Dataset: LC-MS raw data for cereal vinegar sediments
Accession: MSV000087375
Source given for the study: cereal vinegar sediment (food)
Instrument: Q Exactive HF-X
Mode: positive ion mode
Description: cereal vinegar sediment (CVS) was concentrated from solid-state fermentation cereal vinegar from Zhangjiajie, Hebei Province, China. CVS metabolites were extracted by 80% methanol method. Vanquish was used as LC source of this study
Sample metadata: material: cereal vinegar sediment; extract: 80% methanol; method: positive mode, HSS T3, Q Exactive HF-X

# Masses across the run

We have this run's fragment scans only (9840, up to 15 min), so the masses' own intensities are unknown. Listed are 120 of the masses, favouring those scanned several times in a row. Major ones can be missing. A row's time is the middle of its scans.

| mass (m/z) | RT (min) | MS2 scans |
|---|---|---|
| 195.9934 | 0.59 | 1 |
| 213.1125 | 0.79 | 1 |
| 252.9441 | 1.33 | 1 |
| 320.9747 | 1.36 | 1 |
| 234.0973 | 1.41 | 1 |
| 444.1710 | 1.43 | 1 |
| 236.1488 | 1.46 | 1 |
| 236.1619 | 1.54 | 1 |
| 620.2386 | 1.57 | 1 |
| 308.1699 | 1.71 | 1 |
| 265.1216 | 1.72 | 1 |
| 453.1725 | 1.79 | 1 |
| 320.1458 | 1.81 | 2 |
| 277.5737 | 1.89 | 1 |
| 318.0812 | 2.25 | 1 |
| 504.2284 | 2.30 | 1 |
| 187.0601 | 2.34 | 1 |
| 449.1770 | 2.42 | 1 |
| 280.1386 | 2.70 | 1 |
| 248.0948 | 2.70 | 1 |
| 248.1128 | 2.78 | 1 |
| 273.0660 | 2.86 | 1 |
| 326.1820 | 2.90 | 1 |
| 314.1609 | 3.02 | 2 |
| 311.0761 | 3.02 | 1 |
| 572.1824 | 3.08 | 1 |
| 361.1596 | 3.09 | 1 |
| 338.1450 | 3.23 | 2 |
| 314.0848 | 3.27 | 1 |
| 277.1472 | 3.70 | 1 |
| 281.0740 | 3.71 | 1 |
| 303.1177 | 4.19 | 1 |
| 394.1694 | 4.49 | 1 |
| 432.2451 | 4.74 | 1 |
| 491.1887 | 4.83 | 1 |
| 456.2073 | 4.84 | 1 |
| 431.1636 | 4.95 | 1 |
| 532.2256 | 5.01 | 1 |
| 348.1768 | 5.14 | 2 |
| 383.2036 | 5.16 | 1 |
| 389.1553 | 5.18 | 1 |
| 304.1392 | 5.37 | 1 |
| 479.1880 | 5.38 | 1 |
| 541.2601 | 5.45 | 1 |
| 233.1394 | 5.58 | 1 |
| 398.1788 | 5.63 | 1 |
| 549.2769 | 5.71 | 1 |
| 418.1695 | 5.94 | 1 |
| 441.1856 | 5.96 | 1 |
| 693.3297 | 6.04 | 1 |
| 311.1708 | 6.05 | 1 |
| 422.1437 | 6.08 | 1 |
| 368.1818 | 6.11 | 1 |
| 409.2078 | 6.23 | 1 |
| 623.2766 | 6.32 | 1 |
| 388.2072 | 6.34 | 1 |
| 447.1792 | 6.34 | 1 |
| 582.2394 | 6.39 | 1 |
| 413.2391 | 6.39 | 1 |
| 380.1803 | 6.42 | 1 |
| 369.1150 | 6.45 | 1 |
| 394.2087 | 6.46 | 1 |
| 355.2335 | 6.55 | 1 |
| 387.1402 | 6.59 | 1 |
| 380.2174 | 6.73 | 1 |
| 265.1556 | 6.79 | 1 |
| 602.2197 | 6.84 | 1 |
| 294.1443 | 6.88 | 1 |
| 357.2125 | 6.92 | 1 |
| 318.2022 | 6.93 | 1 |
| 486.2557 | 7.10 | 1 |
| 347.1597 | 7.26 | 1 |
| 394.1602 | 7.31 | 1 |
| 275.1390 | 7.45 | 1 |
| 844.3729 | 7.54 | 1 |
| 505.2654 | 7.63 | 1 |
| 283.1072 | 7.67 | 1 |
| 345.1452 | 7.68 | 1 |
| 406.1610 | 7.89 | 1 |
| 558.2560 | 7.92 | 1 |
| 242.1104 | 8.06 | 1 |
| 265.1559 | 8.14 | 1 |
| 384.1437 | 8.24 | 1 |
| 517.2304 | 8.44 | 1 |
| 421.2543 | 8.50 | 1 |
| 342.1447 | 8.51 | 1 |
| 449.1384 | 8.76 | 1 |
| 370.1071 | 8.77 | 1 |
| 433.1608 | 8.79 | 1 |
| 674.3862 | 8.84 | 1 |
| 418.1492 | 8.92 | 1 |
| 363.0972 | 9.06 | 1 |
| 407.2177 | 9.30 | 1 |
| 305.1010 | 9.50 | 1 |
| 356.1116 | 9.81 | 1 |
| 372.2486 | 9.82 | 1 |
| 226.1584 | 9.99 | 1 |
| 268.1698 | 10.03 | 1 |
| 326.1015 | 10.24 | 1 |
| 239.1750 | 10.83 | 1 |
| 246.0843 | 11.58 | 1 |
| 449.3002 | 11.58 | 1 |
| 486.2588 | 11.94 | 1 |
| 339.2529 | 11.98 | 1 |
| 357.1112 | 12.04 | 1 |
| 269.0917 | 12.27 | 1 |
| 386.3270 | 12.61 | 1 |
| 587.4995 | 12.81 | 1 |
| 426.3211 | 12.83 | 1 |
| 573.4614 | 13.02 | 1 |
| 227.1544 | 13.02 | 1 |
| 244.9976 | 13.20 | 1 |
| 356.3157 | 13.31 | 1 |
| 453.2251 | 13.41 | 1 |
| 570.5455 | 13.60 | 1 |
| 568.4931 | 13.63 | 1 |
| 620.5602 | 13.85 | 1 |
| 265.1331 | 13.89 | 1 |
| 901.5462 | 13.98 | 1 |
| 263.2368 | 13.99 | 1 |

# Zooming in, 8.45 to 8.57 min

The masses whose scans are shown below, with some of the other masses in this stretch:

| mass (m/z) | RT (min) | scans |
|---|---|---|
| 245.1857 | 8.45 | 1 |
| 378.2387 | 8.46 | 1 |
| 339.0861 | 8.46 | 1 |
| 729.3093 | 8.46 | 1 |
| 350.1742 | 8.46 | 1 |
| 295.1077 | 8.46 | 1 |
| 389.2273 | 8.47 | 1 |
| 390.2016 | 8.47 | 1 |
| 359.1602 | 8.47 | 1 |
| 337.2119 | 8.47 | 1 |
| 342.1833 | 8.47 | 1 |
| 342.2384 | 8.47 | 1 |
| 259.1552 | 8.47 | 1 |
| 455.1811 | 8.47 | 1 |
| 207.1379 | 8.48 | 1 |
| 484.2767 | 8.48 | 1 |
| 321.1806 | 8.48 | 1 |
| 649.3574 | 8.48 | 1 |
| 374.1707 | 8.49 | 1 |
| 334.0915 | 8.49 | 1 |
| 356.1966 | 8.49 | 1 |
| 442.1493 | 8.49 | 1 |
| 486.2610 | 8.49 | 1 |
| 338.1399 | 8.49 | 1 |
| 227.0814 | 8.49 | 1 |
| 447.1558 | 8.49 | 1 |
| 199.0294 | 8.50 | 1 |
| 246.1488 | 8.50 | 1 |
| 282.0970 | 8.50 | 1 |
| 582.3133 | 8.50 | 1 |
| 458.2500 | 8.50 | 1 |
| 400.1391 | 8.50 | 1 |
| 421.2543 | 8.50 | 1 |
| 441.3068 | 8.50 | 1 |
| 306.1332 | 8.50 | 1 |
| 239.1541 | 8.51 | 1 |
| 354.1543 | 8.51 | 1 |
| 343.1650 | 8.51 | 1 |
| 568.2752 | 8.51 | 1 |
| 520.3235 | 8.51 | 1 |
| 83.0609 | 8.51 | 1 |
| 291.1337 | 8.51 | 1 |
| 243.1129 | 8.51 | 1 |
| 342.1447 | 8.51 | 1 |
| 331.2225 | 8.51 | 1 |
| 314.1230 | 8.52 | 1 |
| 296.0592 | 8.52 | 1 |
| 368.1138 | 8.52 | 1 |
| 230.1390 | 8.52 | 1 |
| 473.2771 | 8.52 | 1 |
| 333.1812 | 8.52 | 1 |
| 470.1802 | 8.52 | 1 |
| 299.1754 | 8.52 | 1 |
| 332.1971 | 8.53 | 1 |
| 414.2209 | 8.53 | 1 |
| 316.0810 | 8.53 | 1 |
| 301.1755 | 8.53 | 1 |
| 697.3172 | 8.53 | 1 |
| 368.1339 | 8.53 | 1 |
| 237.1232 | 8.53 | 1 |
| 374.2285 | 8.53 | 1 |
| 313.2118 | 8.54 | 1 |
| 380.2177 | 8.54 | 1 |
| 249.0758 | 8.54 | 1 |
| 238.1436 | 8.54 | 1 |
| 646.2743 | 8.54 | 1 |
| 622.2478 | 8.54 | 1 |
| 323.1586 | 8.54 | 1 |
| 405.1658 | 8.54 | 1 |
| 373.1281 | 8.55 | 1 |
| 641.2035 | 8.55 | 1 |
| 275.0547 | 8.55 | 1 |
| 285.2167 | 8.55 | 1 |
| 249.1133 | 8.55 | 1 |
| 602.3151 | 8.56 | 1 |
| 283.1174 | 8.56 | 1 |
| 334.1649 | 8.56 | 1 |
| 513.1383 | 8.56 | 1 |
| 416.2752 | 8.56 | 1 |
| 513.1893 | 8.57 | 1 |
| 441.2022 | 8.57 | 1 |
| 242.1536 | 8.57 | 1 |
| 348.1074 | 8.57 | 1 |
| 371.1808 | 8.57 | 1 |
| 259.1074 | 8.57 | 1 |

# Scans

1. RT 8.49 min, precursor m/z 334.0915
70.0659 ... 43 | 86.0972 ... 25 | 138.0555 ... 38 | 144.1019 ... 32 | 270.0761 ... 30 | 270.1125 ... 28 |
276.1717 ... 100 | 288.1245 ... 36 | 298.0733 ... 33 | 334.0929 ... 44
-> Tentative composition C16H16NO7+.

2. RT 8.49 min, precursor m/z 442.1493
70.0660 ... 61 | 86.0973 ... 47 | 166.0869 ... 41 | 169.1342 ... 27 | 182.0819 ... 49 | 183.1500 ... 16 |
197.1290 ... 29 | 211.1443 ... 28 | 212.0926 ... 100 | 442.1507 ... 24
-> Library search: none. No confident formula. Small ions: 169.1342 C9H17N2O+, 86.0973 C5H12N+, 70.0660 C4H8N+. Often a marker: 86.0973 (leucine or isoleucine immonium), 70.0660 (proline immonium); isomers are possible.

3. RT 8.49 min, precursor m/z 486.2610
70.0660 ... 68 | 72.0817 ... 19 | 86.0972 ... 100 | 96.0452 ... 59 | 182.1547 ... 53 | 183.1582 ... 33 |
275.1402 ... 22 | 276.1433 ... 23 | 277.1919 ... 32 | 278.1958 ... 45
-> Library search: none. No confident formula. Small ions: 96.0452 C5H6NO+, 86.0972 C5H12N+, 70.0660 C4H8N+. Often a marker: 86.0972 (leucine or isoleucine immonium), 70.0660 (proline immonium); isomers are possible.

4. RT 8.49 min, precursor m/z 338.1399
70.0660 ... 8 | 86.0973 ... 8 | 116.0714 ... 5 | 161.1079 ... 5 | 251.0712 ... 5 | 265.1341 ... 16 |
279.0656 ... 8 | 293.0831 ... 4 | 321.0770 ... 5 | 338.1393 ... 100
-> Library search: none. No confident formula. Precursor loses C2H7N to 293.0831. Small ions: 161.1079 C10H13N2+, 116.0714 C5H10NO2+, 86.0973 C5H12N+, 70.0660 C4H8N+. Often a marker: 86.0973 (leucine or isoleucine immonium), 70.0660 (proline immonium); isomers are possible.

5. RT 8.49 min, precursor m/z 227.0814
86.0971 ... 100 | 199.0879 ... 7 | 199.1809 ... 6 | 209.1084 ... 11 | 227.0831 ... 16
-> Tentative composition C13H11N2O2+. This scan alone may not settle the call. Some main peaks are unassigned, so the spectrum may be mixed.

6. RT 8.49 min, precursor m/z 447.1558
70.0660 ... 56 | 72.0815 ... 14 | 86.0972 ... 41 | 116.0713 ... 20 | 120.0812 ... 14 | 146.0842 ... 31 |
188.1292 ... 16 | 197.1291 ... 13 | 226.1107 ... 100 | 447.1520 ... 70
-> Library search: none. No confident formula. Small ions: 120.0812 C8H10N+, 116.0713 C5H10NO2+, 86.0972 C5H12N+, 72.0815 C4H10N+, 70.0660 C4H8N+. Often a marker: 86.0972 (leucine or isoleucine immonium), 70.0660 (proline immonium); isomers are possible.

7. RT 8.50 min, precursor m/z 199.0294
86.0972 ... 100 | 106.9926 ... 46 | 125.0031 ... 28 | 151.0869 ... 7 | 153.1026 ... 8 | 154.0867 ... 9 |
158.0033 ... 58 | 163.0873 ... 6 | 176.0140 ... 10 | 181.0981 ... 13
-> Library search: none. No confident formula.

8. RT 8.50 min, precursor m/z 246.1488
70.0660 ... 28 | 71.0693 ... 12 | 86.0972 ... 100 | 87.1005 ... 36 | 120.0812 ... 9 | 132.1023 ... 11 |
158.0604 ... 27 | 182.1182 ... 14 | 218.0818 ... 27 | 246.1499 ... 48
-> Tentative composition C15H20NO2+. (p = 0.72).
Peaks:
70.0660 C4H8N+
86.0972 C5H12N+
120.0812 C8H10N+
132.1023 C6H14NO2+
158.0604 C10H8NO+
182.1182 C10H16NO2+
246.1499 precursor

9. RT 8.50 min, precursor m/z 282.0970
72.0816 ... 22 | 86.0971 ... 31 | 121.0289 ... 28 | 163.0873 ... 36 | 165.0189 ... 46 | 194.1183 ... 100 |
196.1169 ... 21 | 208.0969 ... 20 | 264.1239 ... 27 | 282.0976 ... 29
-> C13H16NO6+; most likely C13H15NO6 as [M+H]+. No structure assigned. (p = 0.97).
Peaks:
72.0816 C4H10N+
86.0971 C5H12N+
121.0289 C7H5O2+
165.0189 C8H5O4+
194.1183 C11H16NO2+
208.0969 C11H14NO3+
282.0976 precursor

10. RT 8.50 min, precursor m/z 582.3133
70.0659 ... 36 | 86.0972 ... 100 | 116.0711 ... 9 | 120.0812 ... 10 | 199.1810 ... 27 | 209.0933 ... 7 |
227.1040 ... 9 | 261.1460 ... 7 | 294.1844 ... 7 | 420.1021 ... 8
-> C27H44N5O9+; most likely C27H43N5O9 as [M+H]+. No structure assigned. (p = 0.85).
Peaks:
70.0659 C4H8N+
86.0972 C5H12N+
116.0711 C5H10NO2+
120.0812 C8H10N+
199.1810 C11H23N2O+
209.0933 C10H13N2O3+
227.1040 C10H15N2O4+
261.1460 C11H21N2O5+

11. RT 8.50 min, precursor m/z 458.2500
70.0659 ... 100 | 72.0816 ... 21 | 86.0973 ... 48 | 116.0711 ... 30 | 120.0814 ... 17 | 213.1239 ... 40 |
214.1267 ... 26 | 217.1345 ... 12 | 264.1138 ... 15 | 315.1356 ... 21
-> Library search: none. No confident formula. Small ions: 120.0814 C8H10N+, 116.0711 C5H10NO2+, 86.0973 C5H12N+, 72.0816 C4H10N+, 70.0659 C4H8N+. Often a marker: 120.0814 (phenylalanine immonium), 86.0973 (leucine or isoleucine immonium), 70.0659 (proline immonium); isomers are possible.

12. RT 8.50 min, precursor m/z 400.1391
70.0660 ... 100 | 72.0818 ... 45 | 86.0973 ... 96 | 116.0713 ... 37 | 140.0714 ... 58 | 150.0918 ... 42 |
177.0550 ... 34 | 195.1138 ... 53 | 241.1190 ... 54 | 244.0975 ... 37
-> Tentative composition C21H22NO7+. (p = 0.57).
Peaks:
70.0660 C4H8N+
72.0818 C4H10N+
86.0973 C5H12N+
116.0713 C5H10NO2+
140.0714 C7H10NO2+
150.0918 C9H12NO+
177.0550 C10H9O3+
244.0975 C14H14NO3+

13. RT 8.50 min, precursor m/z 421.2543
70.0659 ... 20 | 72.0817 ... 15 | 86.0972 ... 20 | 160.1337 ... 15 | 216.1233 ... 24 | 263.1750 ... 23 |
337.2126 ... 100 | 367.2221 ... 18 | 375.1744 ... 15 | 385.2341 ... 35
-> C19H37N2O8+; most likely C19H36N2O8 as [M+H]+. No structure assigned. (p = 0.75).
Peaks:
70.0659 C4H8N+
72.0817 C4H10N+
86.0972 C5H12N+
160.1337 C8H18NO2+
216.1233 C10H18NO4+
337.2126 C18H29N2O4+
385.2341 C19H33N2O6+

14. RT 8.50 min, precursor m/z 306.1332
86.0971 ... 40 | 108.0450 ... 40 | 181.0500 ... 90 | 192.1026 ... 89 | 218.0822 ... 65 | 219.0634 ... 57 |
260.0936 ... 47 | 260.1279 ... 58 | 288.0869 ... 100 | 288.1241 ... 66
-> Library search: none. No confident formula. Precursor loses H2O to 288.1241, CH2O2 to 260.1279, C2H6O to 260.0936. Small ions: 108.0450 C6H6NO+, 86.0971 C5H12N+. Often a marker: 86.0971 (leucine or isoleucine immonium); isomers are possible.

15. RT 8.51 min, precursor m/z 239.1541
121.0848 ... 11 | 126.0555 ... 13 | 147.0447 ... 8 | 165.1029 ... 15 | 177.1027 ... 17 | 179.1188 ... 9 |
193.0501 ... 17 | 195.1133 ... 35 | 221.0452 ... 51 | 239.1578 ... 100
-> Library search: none. No confident formula.

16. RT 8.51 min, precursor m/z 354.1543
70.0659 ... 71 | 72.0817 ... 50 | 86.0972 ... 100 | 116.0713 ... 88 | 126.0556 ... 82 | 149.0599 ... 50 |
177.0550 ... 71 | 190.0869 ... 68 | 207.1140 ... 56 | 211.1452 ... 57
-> C17H24NO7+; most likely C17H23NO7 as [M+H]+. No structure assigned. (p = 0.83).
Peaks:
70.0659 C4H8N+
72.0817 C4H10N+
86.0972 C5H12N+
116.0713 C5H10NO2+
126.0556 C6H8NO2+
149.0599 C9H9O2+
177.0550 C10H9O3+
190.0869 C11H12NO2+

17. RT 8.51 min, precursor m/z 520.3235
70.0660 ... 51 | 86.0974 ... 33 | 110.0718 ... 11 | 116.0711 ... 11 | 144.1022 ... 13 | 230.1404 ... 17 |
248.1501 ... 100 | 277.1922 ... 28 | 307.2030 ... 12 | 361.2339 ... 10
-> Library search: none. No confident formula. Small ions: 144.1022 C7H14NO2+, 116.0711 C5H10NO2+, 110.0718 C5H8N3+, 86.0974 C5H12N+, 70.0660 C4H8N+. Often a marker: 86.0974 (leucine or isoleucine immonium), 70.0660 (proline immonium); isomers are possible.

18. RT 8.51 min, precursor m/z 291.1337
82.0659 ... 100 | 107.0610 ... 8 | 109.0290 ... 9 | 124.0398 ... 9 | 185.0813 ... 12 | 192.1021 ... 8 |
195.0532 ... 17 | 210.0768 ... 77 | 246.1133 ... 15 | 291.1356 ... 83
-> Tentative composition C15H19N2O4+. This scan alone may not settle the call. (p = 0.89).
Peaks:
82.0659 C5H8N+
107.0610 C6H7N2+
109.0290 C6H5O2+
124.0398 C6H6NO2+
185.0813 C9H13O4+
192.1021 C11H14NO2+
195.0532 C9H9NO4+•
210.0768 C10H12NO4+
246.1133 C14H16NO3+
291.1356 precursor

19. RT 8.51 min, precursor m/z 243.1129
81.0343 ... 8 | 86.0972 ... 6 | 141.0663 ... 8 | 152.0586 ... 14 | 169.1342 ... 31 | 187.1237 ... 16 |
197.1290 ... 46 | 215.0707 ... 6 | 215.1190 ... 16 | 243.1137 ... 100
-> Tentative composition C14H15N2O2+. This scan alone may not settle the call.

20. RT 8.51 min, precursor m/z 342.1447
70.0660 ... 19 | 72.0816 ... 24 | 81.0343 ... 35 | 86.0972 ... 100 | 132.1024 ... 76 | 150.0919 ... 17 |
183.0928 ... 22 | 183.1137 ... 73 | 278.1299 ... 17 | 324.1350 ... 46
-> Tentative composition C18H20N3O4+. (p = 0.72).
Peaks:
70.0660 C4H8N+
72.0816 C4H10N+
81.0343 C5H5O+
86.0972 C5H12N+
132.1024 C6H14NO2+
150.0919 C9H12NO+
183.0928 C12H11N2+
183.1137 C9H15N2O2+
278.1299 C17H16N3O+
324.1350 C18H18N3O3+

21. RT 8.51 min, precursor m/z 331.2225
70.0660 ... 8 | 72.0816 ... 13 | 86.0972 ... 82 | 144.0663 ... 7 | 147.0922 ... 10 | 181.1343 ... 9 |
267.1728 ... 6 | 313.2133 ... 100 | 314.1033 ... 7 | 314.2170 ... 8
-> C16H31N2O5+; most likely C16H30N2O5 as [M+H]+. No structure assigned. (p = 0.84).
Peaks:
70.0660 C4H8N+
72.0816 C4H10N+
86.0972 C5H12N+
144.0663 C6H10NO3+
147.0922 C9H11N2+
181.1343 C10H17N2O+
313.2133 C16H29N2O4+

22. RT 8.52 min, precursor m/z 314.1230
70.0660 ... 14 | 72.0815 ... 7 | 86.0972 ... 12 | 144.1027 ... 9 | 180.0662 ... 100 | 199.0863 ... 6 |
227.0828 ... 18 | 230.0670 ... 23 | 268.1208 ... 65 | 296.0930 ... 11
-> C14H20NO7+; most likely C14H19NO7 as [M+H]+. No structure assigned. (p = 0.92).
Peaks:
70.0660 C4H8N+
72.0815 C4H10N+
86.0972 C5H12N+
144.1027 C7H14NO2+
180.0662 C9H10NO3+
230.0670 C9H12NO6+

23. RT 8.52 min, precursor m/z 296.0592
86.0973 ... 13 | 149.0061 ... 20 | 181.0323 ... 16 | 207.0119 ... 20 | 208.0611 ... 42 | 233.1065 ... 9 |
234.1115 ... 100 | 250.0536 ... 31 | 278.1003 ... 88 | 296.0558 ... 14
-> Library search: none. No confident formula. Small ions: 86.0973 C5H12N+.

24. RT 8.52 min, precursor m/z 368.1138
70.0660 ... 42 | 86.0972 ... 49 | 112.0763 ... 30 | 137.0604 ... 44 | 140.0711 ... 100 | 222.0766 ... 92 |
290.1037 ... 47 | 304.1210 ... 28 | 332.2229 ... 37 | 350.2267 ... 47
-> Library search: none. Candidate ion formulas, none certain: C20H18NO6+ 0.62; C15H23NNaO6S+ 0.13. The first would be C20H17NO6 as [M+H]+. Assuming C20H18NO6+: fragment formulas: 222.0766 C11H12NO4+, 140.0711 C7H10NO2+, 137.0604 C8H9O2+, 112.0763 C6H10NO+, 70.0660 C4H8N+.

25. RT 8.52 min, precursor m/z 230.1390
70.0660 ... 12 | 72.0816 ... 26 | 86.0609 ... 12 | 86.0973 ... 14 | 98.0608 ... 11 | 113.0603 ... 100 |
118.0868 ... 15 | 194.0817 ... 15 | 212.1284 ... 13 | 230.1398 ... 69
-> Ion formula C11H20NO4+; adduct and structure open. (p = 1.00). Likely class: Carboxylic acids and derivatives.
Peaks:
70.0660 C4H8N+
72.0816 C4H10N+
86.0609 C4H8NO+
86.0973 C5H12N+
98.0608 C5H8NO+
113.0603 C6H9O2+
118.0868 C5H12NO2+
212.1284 C11H18NO3+
230.1398 precursor

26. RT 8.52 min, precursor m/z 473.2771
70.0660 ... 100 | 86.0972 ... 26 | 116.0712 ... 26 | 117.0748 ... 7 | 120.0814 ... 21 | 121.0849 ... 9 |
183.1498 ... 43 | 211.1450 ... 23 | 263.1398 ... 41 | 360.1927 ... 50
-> C25H37N4O5+; most likely C25H36N4O5 as [M+H]+. No structure assigned. (p = 0.97).
Ranked candidates for C25H36N4O5 [M+H]+:
CCC(C)C(N)C(=O)N1CCCC1C(=O)N1CCCC1C(=O)NC(Cc1ccccc1)C(=O)O (in silico): 12%
CC(C)CC(N)C(=O)N1CCCC1C(=O)N1CCCC1C(=O)NC(Cc1ccccc1)C(=O)O (in silico): 6%
other: 82%
Peaks:
70.0660 C4H8N+
86.0972 C5H12N+
116.0712 C5H10NO2+
120.0814 C8H10N+
183.1498 C10H19N2O+
211.1450 C11H19N2O2+
263.1398 C14H19N2O3+
360.1927 C19H26N3O4+

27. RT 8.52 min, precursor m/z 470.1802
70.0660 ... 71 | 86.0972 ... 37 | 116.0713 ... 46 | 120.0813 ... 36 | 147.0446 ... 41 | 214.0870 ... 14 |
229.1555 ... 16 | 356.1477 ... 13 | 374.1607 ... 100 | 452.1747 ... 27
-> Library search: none. No confident formula. Small ions: 120.0813 C8H10N+, 116.0713 C5H10NO2+, 86.0972 C5H12N+, 70.0660 C4H8N+. Often a marker: 120.0813 (phenylalanine immonium), 86.0972 (leucine or isoleucine immonium), 70.0660 (proline immonium); isomers are possible.

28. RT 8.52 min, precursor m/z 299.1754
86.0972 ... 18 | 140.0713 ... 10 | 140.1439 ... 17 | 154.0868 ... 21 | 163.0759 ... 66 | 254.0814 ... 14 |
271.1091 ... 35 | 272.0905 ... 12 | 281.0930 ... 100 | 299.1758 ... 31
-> Tentative composition C18H23N2O2+. Another ion of the same compound would help confirm this.

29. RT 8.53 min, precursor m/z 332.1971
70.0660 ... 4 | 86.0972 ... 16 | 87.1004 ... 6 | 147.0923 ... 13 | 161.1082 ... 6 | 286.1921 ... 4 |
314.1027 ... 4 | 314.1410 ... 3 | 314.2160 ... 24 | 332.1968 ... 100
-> Tentative composition C18H26N3O3+. Another ion of the same compound would help confirm this. (p = 0.80).
Peaks:
70.0660 C4H8N+
86.0972 C5H12N+
147.0923 C9H11N2+
161.1082 C10H13N2+
286.1921 C17H24N3O+
332.1968 precursor

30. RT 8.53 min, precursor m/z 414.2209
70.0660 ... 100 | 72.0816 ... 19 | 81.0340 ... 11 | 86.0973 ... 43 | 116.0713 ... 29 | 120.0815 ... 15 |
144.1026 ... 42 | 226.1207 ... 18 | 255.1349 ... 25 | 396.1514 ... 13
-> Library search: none. No confident formula. Small ions: 144.1026 C7H14NO2+, 120.0815 C8H10N+, 116.0713 C5H10NO2+, 86.0973 C5H12N+, 81.0340 C5H5O+, 72.0816 C4H10N+, 70.0660 C4H8N+. Often a marker: 120.0815 (phenylalanine immonium), 86.0973 (leucine or isoleucine immonium), 70.0660 (proline immonium); isomers are possible.

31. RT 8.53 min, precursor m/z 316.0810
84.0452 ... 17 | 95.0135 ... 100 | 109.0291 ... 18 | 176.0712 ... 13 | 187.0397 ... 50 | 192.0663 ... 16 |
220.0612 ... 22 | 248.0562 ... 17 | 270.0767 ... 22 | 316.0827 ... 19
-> Ion formula C16H14NO6+; adduct and structure open. (p = 0.99).
Peaks:
84.0452 C4H6NO+
95.0135 C5H3O2+
109.0291 C6H5O2+
176.0712 C10H10NO2+
187.0397 C11H7O3+
192.0663 C10H10NO3+
220.0612 C11H10NO4+
248.0562 C12H10NO5+
270.0767 C15H12NO4+
316.0827 precursor

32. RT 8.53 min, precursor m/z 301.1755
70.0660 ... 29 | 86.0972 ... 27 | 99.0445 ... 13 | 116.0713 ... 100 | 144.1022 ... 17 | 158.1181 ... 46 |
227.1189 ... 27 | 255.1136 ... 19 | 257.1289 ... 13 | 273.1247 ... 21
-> C14H25N2O5+; most likely C14H24N2O5 as [M+H]+. No structure assigned. (p = 0.85).
Peaks:
70.0660 C4H8N+
86.0972 C5H12N+
99.0445 C5H7O2+
116.0713 C5H10NO2+
144.1022 C7H14NO2+
158.1181 C8H16NO2+

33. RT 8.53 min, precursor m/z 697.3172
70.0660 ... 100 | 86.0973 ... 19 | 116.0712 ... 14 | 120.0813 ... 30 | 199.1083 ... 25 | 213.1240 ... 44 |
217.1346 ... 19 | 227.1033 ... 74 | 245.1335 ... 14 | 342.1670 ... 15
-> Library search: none. No confident formula. Small ions: 120.0813 C8H10N+, 116.0712 C5H10NO2+, 86.0973 C5H12N+, 70.0660 C4H8N+. Often a marker: 120.0813 (phenylalanine immonium), 86.0973 (leucine or isoleucine immonium), 70.0660 (proline immonium); isomers are possible.

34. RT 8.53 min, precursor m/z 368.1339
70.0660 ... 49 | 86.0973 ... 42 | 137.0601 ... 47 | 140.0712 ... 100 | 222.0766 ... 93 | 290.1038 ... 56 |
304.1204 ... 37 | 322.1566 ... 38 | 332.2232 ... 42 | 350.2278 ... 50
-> C17H22NO8+; most likely C17H21NO8 as [M+H]+. No structure assigned. (p = 0.71).
Peaks:
70.0660 C4H8N+
86.0973 C5H12N+
137.0601 C8H9O2+
140.0712 C7H10NO2+
222.0766 C11H12NO4+
290.1038 C15H16NO5+

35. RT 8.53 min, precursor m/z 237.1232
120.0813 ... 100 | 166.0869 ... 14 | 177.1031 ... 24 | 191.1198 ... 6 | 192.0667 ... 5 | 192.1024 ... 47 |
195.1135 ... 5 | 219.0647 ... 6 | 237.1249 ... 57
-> Ion formula C12H17N2O3+; adduct and structure open. (p = 1.00).
Peaks:
120.0813 C8H10N+
166.0869 C9H12NO2+
177.1031 C10H13N2O+
192.0667 C10H10NO3+
192.1024 C11H14NO2+
195.1135 C10H15N2O2+
237.1249 precursor

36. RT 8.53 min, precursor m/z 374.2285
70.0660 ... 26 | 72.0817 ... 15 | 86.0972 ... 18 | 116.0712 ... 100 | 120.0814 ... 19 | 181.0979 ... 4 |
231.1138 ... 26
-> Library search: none. Candidate ion formulas, none certain: C17H32N3O6+ 0.34. Small ions: 120.0814 C8H10N+, 116.0712 C5H10NO2+, 86.0972 C5H12N+, 72.0817 C4H10N+, 70.0660 C4H8N+. Often a marker: 120.0814 (phenylalanine immonium), 86.0972 (leucine or isoleucine immonium), 70.0660 (proline immonium); isomers are possible.

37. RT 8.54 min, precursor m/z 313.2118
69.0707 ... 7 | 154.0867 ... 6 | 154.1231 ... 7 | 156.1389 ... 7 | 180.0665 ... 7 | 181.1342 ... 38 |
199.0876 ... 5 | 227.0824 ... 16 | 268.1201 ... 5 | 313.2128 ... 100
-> Tentative composition C16H29N2O4+. (p = 0.56).
Peaks:
69.0707 C5H9+
154.0867 C8H12NO2+
154.1231 C9H16NO+
156.1389 C9H18NO+
181.1342 C10H17N2O+
313.2128 precursor

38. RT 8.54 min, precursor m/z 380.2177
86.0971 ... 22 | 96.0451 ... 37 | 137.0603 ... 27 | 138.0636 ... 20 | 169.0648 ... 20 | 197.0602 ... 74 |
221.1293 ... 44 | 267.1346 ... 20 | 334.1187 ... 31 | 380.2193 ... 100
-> Tentative composition C19H30N3O5+. Another ion of the same compound would help confirm this. (p = 0.55).
Peaks:
86.0971 C5H12N+
96.0451 C5H6NO+
137.0603 C8H9O2+
169.0648 C12H9O+
197.0602 C13H9O2+
221.1293 C12H17N2O2+
267.1346 C13H19N2O4+
380.2193 precursor

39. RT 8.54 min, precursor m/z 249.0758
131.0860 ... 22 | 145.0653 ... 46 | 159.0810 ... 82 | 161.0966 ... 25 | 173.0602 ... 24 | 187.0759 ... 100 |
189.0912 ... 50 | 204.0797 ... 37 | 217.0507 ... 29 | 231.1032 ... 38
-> Ion formula C13H13O5+; adduct and structure open. (p = 0.99).
Peaks:
131.0860 C10H11+
145.0653 C10H9O+
159.0810 C11H11O+
161.0966 C11H13O+
173.0602 C11H9O2+
187.0759 C12H11O2+
204.0797 C12H12O3+•
217.0507 C12H9O4+

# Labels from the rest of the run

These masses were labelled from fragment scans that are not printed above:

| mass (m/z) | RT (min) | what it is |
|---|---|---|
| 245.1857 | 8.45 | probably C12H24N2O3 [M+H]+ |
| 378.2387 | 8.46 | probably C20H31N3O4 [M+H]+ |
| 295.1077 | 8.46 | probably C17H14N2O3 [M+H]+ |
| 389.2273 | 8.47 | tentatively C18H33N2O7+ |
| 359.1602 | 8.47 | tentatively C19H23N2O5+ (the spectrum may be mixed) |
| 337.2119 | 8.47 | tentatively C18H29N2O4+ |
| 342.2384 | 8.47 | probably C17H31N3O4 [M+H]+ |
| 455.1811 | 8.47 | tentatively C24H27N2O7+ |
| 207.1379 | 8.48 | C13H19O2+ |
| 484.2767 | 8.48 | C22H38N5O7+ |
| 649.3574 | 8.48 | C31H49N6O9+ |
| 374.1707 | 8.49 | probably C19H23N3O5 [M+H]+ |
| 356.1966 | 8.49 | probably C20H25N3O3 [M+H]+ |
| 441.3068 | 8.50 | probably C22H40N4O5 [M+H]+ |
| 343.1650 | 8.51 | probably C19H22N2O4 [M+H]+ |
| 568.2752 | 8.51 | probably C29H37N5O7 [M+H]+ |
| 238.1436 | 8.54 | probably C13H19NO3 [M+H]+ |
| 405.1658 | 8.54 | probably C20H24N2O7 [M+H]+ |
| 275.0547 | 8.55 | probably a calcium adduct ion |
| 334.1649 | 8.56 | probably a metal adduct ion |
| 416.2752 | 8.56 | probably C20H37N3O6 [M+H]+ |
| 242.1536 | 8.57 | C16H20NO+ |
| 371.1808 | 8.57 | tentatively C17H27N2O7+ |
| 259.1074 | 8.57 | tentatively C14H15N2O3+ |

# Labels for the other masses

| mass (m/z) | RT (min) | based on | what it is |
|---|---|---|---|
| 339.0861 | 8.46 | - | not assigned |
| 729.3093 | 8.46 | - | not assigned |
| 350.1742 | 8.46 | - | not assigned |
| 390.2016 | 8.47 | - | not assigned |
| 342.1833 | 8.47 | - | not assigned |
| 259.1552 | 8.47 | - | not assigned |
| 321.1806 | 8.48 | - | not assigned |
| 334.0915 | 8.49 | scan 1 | tentatively C16H16NO7+ |
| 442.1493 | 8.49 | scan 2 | not assigned |
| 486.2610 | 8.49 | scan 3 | not assigned |
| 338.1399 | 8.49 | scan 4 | not assigned |
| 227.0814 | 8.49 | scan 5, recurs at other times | tentatively C13H11N2O2+ (the spectrum may be mixed) (perhaps background, or a peak's tail) |
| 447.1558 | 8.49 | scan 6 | not assigned |
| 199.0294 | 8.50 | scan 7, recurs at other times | not assigned (perhaps background, or a peak's tail) |
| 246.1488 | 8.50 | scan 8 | tentatively C15H20NO2+ |
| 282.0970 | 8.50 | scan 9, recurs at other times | probably C13H15NO6 [M+H]+ (perhaps background, or a peak's tail) |
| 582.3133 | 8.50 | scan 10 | probably C27H43N5O9 [M+H]+ |
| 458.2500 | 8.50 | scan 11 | not assigned |
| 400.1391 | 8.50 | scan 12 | tentatively C21H22NO7+ |
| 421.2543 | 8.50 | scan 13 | probably C19H36N2O8 [M+H]+ |
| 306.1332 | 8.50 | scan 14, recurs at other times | not assigned (perhaps background, or a peak's tail) |
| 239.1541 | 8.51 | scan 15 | not assigned |
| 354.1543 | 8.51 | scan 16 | probably C17H23NO7 [M+H]+ |
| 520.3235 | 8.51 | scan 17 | not assigned |
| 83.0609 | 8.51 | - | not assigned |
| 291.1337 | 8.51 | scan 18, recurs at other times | tentatively C15H19N2O4+ (perhaps background, or a peak's tail) |
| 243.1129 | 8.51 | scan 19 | tentatively C14H15N2O2+ |
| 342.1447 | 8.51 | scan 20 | tentatively C18H20N3O4+ |
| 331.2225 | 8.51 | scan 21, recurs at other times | probably C16H30N2O5 [M+H]+ (perhaps background, or a peak's tail) |
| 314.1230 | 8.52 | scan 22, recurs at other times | probably C14H19NO7 [M+H]+ (perhaps background, or a peak's tail) |
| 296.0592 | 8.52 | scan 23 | not assigned |
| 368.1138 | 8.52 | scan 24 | not assigned |
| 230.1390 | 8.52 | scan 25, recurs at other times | C11H20NO4+ (perhaps background, or a peak's tail) |
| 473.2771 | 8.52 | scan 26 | probably C25H36N4O5 [M+H]+ |
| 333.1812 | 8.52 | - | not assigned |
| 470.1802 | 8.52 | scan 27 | not assigned |
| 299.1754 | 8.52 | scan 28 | tentatively C18H23N2O2+ |
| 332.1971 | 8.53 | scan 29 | tentatively C18H26N3O3+ |
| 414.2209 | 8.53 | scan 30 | not assigned |
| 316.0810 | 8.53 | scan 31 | C16H14NO6+ |
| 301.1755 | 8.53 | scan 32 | probably C14H24N2O5 [M+H]+ |
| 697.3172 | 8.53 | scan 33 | not assigned |
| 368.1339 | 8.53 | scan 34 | probably C17H21NO8 [M+H]+ |
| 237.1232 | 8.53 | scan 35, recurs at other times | C12H17N2O3+ (perhaps background, or a peak's tail) |
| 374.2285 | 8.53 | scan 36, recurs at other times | not assigned (perhaps background, or a peak's tail) |
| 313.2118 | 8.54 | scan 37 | tentatively C16H29N2O4+ |
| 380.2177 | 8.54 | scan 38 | tentatively C19H30N3O5+ |
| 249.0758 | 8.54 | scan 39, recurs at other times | C13H13O5+ (perhaps background, or a peak's tail) |
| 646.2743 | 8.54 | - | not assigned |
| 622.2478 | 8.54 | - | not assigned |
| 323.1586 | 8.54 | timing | probably [M+Na]+ of the molecule that gives 301.1755 (C14H24N2O5) |
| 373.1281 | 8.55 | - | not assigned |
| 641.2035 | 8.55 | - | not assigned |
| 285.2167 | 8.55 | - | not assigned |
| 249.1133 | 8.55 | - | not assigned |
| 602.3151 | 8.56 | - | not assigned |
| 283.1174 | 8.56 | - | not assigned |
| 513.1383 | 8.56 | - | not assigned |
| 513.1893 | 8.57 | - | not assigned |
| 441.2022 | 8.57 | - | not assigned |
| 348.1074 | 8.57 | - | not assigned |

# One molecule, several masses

- At 8.53 min, 2 masses probably come from one molecule, C14H24N2O5: 301.1755 [M+H]+ and 323.1586 [M+Na]+.